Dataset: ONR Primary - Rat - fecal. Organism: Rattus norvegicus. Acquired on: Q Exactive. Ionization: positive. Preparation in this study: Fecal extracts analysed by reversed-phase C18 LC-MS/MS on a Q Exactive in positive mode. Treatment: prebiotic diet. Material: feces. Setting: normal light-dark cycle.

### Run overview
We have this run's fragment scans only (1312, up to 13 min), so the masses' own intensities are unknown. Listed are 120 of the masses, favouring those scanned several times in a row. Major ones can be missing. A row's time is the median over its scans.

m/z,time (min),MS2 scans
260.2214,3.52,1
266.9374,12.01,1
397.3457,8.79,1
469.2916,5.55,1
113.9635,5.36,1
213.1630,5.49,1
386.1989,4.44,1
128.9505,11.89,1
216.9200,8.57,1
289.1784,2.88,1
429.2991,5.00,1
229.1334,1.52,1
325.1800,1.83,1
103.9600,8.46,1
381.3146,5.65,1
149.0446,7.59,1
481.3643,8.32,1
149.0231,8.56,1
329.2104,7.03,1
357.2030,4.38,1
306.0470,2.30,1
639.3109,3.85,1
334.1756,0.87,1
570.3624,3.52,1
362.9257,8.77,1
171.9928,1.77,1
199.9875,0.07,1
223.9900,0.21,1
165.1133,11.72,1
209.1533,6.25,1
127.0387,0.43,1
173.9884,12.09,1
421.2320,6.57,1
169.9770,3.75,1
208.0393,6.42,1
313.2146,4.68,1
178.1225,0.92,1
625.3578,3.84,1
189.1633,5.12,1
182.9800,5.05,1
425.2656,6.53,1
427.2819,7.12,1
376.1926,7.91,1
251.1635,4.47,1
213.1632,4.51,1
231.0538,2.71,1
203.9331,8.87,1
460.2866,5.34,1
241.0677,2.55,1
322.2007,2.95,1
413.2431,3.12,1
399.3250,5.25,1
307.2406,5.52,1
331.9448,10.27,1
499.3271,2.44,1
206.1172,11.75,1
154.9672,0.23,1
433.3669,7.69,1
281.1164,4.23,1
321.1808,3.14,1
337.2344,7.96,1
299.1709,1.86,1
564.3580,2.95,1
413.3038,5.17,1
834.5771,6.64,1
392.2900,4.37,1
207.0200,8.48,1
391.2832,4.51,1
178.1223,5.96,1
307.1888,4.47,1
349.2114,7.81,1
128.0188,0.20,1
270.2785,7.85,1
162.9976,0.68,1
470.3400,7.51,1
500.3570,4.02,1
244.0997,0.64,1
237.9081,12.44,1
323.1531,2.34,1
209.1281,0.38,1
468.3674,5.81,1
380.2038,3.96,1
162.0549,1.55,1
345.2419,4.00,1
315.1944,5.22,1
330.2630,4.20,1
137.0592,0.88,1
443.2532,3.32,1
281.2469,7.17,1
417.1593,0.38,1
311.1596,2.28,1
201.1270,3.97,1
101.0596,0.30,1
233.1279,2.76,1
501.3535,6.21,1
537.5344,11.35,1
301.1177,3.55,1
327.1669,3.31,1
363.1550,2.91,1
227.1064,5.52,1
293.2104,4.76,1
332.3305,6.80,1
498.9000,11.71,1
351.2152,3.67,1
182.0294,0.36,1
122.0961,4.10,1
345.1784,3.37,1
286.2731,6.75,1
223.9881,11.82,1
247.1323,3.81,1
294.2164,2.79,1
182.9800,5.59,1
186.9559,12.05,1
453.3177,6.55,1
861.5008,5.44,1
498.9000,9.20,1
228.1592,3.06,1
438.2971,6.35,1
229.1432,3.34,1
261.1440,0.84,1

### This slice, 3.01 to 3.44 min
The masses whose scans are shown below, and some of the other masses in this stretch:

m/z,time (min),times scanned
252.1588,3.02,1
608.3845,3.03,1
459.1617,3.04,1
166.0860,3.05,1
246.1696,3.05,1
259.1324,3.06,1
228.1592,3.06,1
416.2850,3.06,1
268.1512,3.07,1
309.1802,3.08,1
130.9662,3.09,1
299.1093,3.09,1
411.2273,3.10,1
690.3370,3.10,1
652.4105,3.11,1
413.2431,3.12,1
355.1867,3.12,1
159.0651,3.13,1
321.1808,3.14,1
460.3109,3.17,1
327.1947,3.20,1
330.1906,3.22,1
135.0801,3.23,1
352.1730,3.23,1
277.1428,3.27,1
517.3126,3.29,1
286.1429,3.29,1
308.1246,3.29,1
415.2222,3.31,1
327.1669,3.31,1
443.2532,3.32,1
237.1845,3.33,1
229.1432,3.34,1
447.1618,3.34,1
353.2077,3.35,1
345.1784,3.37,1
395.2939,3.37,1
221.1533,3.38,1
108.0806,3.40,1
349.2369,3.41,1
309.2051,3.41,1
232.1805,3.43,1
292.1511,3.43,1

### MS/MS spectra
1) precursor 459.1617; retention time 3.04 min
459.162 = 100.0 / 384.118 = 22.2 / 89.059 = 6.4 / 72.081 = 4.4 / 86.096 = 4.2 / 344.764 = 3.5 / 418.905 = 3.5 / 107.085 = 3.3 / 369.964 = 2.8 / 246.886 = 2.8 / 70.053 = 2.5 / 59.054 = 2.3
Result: Fragments with one fitting formula: 107.085 C8H11+, 89.059 C4H9O2+, 86.096 C5H12N+, 72.081 C4H10N+. Often a marker: 89.059 (polyethylene glycol unit), 86.096 (leucine or isoleucine immonium); isomers are possible. No confident formula. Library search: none.

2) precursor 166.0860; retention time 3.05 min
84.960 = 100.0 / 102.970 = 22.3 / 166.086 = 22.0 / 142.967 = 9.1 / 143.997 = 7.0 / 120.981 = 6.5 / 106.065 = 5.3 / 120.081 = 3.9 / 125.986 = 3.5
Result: Ion formula C9H12NO2+; adduct and structure open. Some main peaks are unassigned, so the spectrum may be mixed.

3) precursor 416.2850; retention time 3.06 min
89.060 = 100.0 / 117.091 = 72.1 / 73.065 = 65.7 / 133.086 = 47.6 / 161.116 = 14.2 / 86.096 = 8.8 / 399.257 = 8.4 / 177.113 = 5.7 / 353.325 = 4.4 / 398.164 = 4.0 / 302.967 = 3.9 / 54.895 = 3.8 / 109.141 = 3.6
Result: [M+NH4]+ of C18H38O9, probably 3,6,9,12,15,18,21,24-octaoxahexacosan-1-ol, CCOCCOCCOCCOCCOCCOCCOCCOCCO. Estimated probability 0.73.
Structure candidates for C18H38O9 [M+NH4]+, most likely first: 3,6,9,12,15,18,21,24-octaoxahexacosan-1-ol, CCOCCOCCOCCOCCOCCOCCOCCOCCO (73%) | other (27%)
Fragment ions: 73.065: C4H9O+ from *CCOCC | 89.060: C4H9O2+ | 117.091: C6H13O2+ from *CCOCCOCC | 133.086: C6H13O3+ | 161.116: C8H17O3+ from *CCOCCOCCOCC

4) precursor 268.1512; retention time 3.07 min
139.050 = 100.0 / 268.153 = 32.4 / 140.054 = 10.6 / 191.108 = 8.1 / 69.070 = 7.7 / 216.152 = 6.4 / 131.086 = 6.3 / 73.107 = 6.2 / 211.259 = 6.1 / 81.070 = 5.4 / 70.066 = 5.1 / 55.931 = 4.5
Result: Ion formula C12H23NNaO4+; adduct and structure open. Another ion of the same compound would help confirm this. Some main peaks are unassigned, so the spectrum may be mixed.

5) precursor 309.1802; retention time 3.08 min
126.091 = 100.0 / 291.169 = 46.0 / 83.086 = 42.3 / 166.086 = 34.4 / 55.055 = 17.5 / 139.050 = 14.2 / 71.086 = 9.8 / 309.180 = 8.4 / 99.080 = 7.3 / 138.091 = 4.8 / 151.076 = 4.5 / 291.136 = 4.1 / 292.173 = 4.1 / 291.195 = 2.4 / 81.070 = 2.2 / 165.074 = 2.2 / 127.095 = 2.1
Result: C16H25N2O4+; most likely C16H24N2O4 as [M+H]+. No structure assigned. Estimated probability 0.84. Class: Carboxylic acids and derivatives. A better scan would help confirm this.
Structure candidates for C16H24N2O4 [M+H]+, most likely first: COC(=O)C(CC(C)C)NC(=O)C(N)Cc1ccc(O)cc1 (in silico) (17%) | other (83%)
Fragment ions: 55.055: C4H7+ | 71.086: C5H11+ | 83.086: C6H11+ | 99.080: C6H11O+ | 126.091: C7H12NO+ | 138.091: C8H12NO+ | 139.050: C6H7N2O2+ | 151.076: C9H11O2+ | 166.086: C9H12NO2+ | 291.169: C16H23N2O3+ (H2O lost) | 309.180: C16H25N2O4+ (precursor)

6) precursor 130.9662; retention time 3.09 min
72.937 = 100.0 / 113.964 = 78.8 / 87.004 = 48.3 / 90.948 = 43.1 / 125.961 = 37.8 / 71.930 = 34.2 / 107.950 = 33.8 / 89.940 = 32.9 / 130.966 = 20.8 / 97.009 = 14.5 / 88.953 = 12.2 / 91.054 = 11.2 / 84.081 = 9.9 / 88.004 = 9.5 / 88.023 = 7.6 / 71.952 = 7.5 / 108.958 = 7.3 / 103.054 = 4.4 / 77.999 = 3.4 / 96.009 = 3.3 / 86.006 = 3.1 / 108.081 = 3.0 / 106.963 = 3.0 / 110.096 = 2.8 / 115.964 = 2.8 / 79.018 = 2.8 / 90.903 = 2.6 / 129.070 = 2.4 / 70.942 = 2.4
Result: Probably not a sample metabolite as such: iron adduct ion, FeC2H5NO2+. Estimated probability 0.97.

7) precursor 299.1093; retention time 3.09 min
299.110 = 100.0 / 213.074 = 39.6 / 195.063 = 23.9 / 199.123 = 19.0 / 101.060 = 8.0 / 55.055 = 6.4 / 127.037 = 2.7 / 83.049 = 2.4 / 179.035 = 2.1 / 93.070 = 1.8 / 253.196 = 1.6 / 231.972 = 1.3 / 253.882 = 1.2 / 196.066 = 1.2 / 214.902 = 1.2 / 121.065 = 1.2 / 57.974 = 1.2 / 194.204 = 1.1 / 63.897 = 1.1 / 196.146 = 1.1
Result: Tentatively 3R-[3R-(3R-Hydroxybutyryloxy)-butyryloxy)buteric acid, CC(O)CC(=O)OC(C)CC(=O)OC(C)CC(=O)O (C12H20O7, [M+Na]+). Estimated probability 0.66.
Structure candidates for C12H20O7 [M+Na]+, most likely first: 3R-[3R-(3R-Hydroxybutyryloxy)-butyryloxy)buteric acid, CC(O)CC(=O)OC(C)CC(=O)OC(C)CC(=O)O (66%) | other (34%)
Fragment ions: 55.055: C4H7+ | 83.049: C5H7O+ | 93.070: C7H9+ | 101.060: C5H9O2+ | 127.037: C4H8NaO3+ | 179.035: C9H7O4+ | 195.063: C8H12NaO4+ | 213.074: C8H14NaO5+ (C4H6O2 lost) | 299.110: C12H20NaO7+ (precursor)

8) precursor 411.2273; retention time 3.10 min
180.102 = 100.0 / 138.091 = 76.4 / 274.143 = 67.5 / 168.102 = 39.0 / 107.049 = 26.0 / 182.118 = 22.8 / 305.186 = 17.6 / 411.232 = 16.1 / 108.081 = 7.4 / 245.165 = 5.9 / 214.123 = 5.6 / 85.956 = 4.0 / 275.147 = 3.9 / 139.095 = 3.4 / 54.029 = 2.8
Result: C24H31N2O4+; most likely C24H30N2O4 as [M+H]+. No structure assigned. Estimated probability 0.88.
Fragment ions: 107.049: C7H7O+ | 108.081: C7H10N+ | 138.091: C8H12NO+ | 168.102: C9H14NO2+ | 180.102: C10H14NO2+ | 182.118: C10H16NO2+ | 214.123: C14H16NO+ | 245.165: C15H21N2O+ | 274.143: C16H20NO3+ | 305.186: C17H25N2O3+ | 411.232: C24H31N2O4+ (precursor)

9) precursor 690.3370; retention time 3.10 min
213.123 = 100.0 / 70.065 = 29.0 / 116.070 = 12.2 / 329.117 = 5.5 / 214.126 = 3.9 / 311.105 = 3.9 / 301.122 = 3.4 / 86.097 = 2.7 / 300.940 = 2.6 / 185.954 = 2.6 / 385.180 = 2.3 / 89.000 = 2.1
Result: Ion formula C30H52N5O11S+; adduct and structure open. Estimated probability 0.91.
Fragment ions: 70.065: C4H8N+ | 116.070: C5H10NO2+ | 213.123: C10H17N2O3+

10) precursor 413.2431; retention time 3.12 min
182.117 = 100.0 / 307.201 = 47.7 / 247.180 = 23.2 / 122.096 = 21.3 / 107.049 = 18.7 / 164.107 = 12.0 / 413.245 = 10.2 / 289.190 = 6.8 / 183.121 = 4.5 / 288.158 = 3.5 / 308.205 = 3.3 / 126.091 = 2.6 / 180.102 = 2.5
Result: Tentative composition C24H33N2O4+. Estimated probability 0.79.
Fragment ions: 107.049: C7H7O+ | 122.096: C8H12N+ | 164.107: C10H14NO+ | 182.117: C10H16NO2+ | 247.180: C15H23N2O+ | 289.190: C17H25N2O2+ | 307.201: C17H27N2O3+ | 413.245: C24H33N2O4+ (precursor)

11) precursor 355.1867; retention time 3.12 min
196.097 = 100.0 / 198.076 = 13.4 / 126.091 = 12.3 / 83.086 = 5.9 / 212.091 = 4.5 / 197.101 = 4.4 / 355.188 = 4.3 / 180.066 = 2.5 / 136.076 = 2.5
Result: Fragments with one fitting formula: 126.091 C7H12NO+, 83.086 C6H11+. Tentative formulas, best first: C17H27N2O6+, score 0.17. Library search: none.

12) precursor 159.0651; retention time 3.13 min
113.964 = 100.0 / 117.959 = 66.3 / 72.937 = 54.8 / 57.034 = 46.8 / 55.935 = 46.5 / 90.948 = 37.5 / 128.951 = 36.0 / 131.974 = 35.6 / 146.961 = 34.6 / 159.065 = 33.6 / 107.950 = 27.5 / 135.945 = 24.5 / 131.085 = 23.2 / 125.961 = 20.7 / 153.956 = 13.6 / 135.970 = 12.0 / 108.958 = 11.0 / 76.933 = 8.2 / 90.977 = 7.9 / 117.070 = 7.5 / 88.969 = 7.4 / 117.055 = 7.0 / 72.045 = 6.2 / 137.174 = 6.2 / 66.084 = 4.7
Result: Tentative composition C7H11O4+. A better scan would help confirm this. Some main peaks are unassigned, so the spectrum may be mixed.

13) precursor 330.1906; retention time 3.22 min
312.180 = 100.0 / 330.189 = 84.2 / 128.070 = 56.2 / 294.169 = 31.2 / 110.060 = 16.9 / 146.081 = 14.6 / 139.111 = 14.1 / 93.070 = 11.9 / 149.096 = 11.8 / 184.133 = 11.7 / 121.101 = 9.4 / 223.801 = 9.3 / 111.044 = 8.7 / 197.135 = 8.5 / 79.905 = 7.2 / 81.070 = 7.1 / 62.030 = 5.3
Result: Tentative composition C16H28NO6+. Another ion of the same compound would help confirm this. Estimated probability 0.61.
Fragment ions: 81.070: C6H9+ | 93.070: C7H9+ | 110.060: C6H8NO+ | 111.044: C6H7O2+ | 121.101: C9H13+ | 128.070: C6H10NO2+ | 139.111: C9H15O+ | 146.081: C6H12NO3+ | 149.096: C10H13O+ | 184.133: C10H18NO2+ | 294.169: C16H24NO4+ (2 H2O lost) | 312.180: C16H26NO5+ (H2O lost) | 330.189: C16H28NO6+ (precursor)

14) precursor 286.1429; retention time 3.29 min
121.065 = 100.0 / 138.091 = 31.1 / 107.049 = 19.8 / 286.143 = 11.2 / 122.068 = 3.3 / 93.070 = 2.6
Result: [M+H]+ of C17H19NO3, probably 3-(4-hydroxyphenyl)-N-[2-(4-hydroxyphenyl)ethyl]propanamide, O=C(CCc1ccc(O)cc1)NCCc1ccc(O)cc1. Estimated probability 0.72.
Structure candidates for C17H19NO3 [M+H]+, most likely first: 3-(4-hydroxyphenyl)-N-[2-(4-hydroxyphenyl)ethyl]propanamide, O=C(CCc1ccc(O)cc1)NCCc1ccc(O)cc1 (72%) | other (28%)
Fragment ions: 107.049: C7H7O+ hydroxybenzyl | 121.065: C8H9O+ from *CCc1ccc(O)cc1 | 138.091: C8H12NO+ from *NCCc1ccc(O)cc1 | 286.143: C17H20NO3+ (precursor)

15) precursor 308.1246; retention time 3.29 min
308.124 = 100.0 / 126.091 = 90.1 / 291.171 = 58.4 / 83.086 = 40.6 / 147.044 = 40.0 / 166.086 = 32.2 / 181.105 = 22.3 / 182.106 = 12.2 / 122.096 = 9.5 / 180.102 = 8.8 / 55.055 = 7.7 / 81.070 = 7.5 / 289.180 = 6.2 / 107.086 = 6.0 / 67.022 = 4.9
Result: Elutes with scan 14, and together they fit one molecule, C17H19NO3, as [M+H]+ there and [M+Na]+ here. Tentatively 3-(4-hydroxyphenyl)-N-[2-(4-hydroxyphenyl)ethyl]propanamide, O=C(CCc1ccc(O)cc1)NCCc1ccc(O)cc1 (C17H19NO3, [M+Na]+). Another ion of the same compound would help confirm this. Estimated probability 0.58.
Fragment ions: 55.055: C4H7+ | 81.070: C6H9+ | 83.086: C6H11+ | 107.086: C8H11+ | 122.096: C8H12N+ | 126.091: C7H12NO+ | 147.044: C9H7O2+ | 166.086: C9H12NO2+ | 180.102: C10H14NO2+ | 308.124: C17H19NNaO3+ (precursor)

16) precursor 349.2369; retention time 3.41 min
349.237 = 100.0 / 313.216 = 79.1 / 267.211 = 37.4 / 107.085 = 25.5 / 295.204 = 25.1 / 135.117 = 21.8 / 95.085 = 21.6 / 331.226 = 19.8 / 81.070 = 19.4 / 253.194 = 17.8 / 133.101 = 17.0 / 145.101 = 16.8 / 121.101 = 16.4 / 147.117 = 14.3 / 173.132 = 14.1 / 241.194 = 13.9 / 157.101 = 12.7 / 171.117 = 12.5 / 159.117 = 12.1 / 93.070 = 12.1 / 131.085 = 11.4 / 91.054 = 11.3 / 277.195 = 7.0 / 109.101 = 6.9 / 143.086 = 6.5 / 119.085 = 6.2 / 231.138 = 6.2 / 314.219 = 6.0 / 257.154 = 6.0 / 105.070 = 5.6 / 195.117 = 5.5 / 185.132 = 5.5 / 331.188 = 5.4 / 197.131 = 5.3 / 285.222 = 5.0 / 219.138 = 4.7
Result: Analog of Digitoxigenin (CC12CCC(O)CC1CCC1C2CCC2(C)C(C3=CC(=O)OC3)CCC12O); mass difference -26.0157, -C2H2. So [M+H]+ of C21H32O4. Reads as C2H2 fewer. The formula is firmer than the structure.
Fragment ions: 81.070: C6H9+ | 91.054: C7H7+ | 93.070: C7H9+ | 95.085: C7H11+ | 105.070: C8H9+ | 107.085: C8H11+ | 109.101: C8H13+ | 119.085: C9H11+ | 121.101: C9H13+ | 131.085: C10H11+ | 133.101: C10H13+ | 135.117: C10H15+ | 143.086: C11H11+ | 145.101: C11H13+ | 147.117: C11H15+ | 157.101: C12H13+ | 159.117: C12H15+ | 171.117: C13H15+ | 173.132: C13H17+ | 185.132: C14H17+ | 219.138: C14H19O2+ | 231.138: C15H19O2+ | 253.194: C19H25+ | 267.211: C20H27+ | 313.216: C21H29O2+ (2 H2O lost) | 331.226: C21H31O3+ (H2O lost) | 349.237: C21H33O4+ (precursor)

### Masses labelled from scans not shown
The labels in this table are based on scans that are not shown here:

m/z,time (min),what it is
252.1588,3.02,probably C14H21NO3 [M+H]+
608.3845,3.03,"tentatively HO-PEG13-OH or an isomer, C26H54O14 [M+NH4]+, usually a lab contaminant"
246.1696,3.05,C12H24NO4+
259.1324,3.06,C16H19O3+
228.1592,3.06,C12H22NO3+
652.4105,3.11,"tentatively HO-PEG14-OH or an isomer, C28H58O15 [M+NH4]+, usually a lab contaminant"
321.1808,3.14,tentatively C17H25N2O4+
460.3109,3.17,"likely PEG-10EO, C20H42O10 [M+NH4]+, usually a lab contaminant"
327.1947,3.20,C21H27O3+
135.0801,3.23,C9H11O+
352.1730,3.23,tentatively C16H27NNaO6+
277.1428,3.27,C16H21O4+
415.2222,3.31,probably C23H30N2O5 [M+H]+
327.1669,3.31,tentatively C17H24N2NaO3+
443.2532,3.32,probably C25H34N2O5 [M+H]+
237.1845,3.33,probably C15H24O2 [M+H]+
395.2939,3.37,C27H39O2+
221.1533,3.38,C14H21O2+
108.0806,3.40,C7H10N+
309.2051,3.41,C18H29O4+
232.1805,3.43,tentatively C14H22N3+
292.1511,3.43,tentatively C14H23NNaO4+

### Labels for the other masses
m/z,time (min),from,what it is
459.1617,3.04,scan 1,unknown
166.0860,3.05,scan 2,probably C9H12NO2+ (the spectrum may be mixed)
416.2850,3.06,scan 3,"likely 3,6,9,12,15,18,21,24-octaoxahexacosan-1-ol, C18H38O9 [M+NH4]+, usually a lab contaminant"
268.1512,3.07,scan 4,probably C12H23NNaO4+ (the spectrum may be mixed)
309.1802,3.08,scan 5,probably C16H24N2O4 [M+H]+
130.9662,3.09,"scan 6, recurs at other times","probably an iron adduct ion (perhaps background, or a peak's tail)"
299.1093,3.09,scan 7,"tentatively 3R-[3R-(3R-Hydroxybutyryloxy)-butyryloxy)buteric acid, C12H20O7 [M+Na]+"
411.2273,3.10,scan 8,probably C24H30N2O4 [M+H]+
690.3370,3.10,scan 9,C30H52N5O11S+
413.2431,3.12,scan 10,tentatively C24H33N2O4+
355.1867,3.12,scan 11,unknown
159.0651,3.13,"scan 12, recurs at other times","tentatively C7H11O4+ (the spectrum may be mixed) (perhaps background, or a peak's tail)"
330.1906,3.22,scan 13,tentatively C16H28NO6+
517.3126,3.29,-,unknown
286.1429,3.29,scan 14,"likely 3-(4-hydroxyphenyl)-N-[2-(4-hydroxyphenyl)ethyl]propanamide, C17H19NO3 [M+H]+"
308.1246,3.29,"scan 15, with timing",probably [M+Na]+ of the molecule that gives 286.1429 (C17H19NO3)
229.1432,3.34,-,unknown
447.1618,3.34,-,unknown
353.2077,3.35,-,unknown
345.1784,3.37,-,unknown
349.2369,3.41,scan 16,probably C21H32O4 [M+H]+

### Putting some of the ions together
- At 3.29 min, 2 masses probably come from one molecule, likely 3-(4-hydroxyphenyl)-N-[2-(4-hydroxyphenyl)ethyl]propanamide (C17H19NO3): 286.1429 [M+H]+ and 308.1246 [M+Na]+.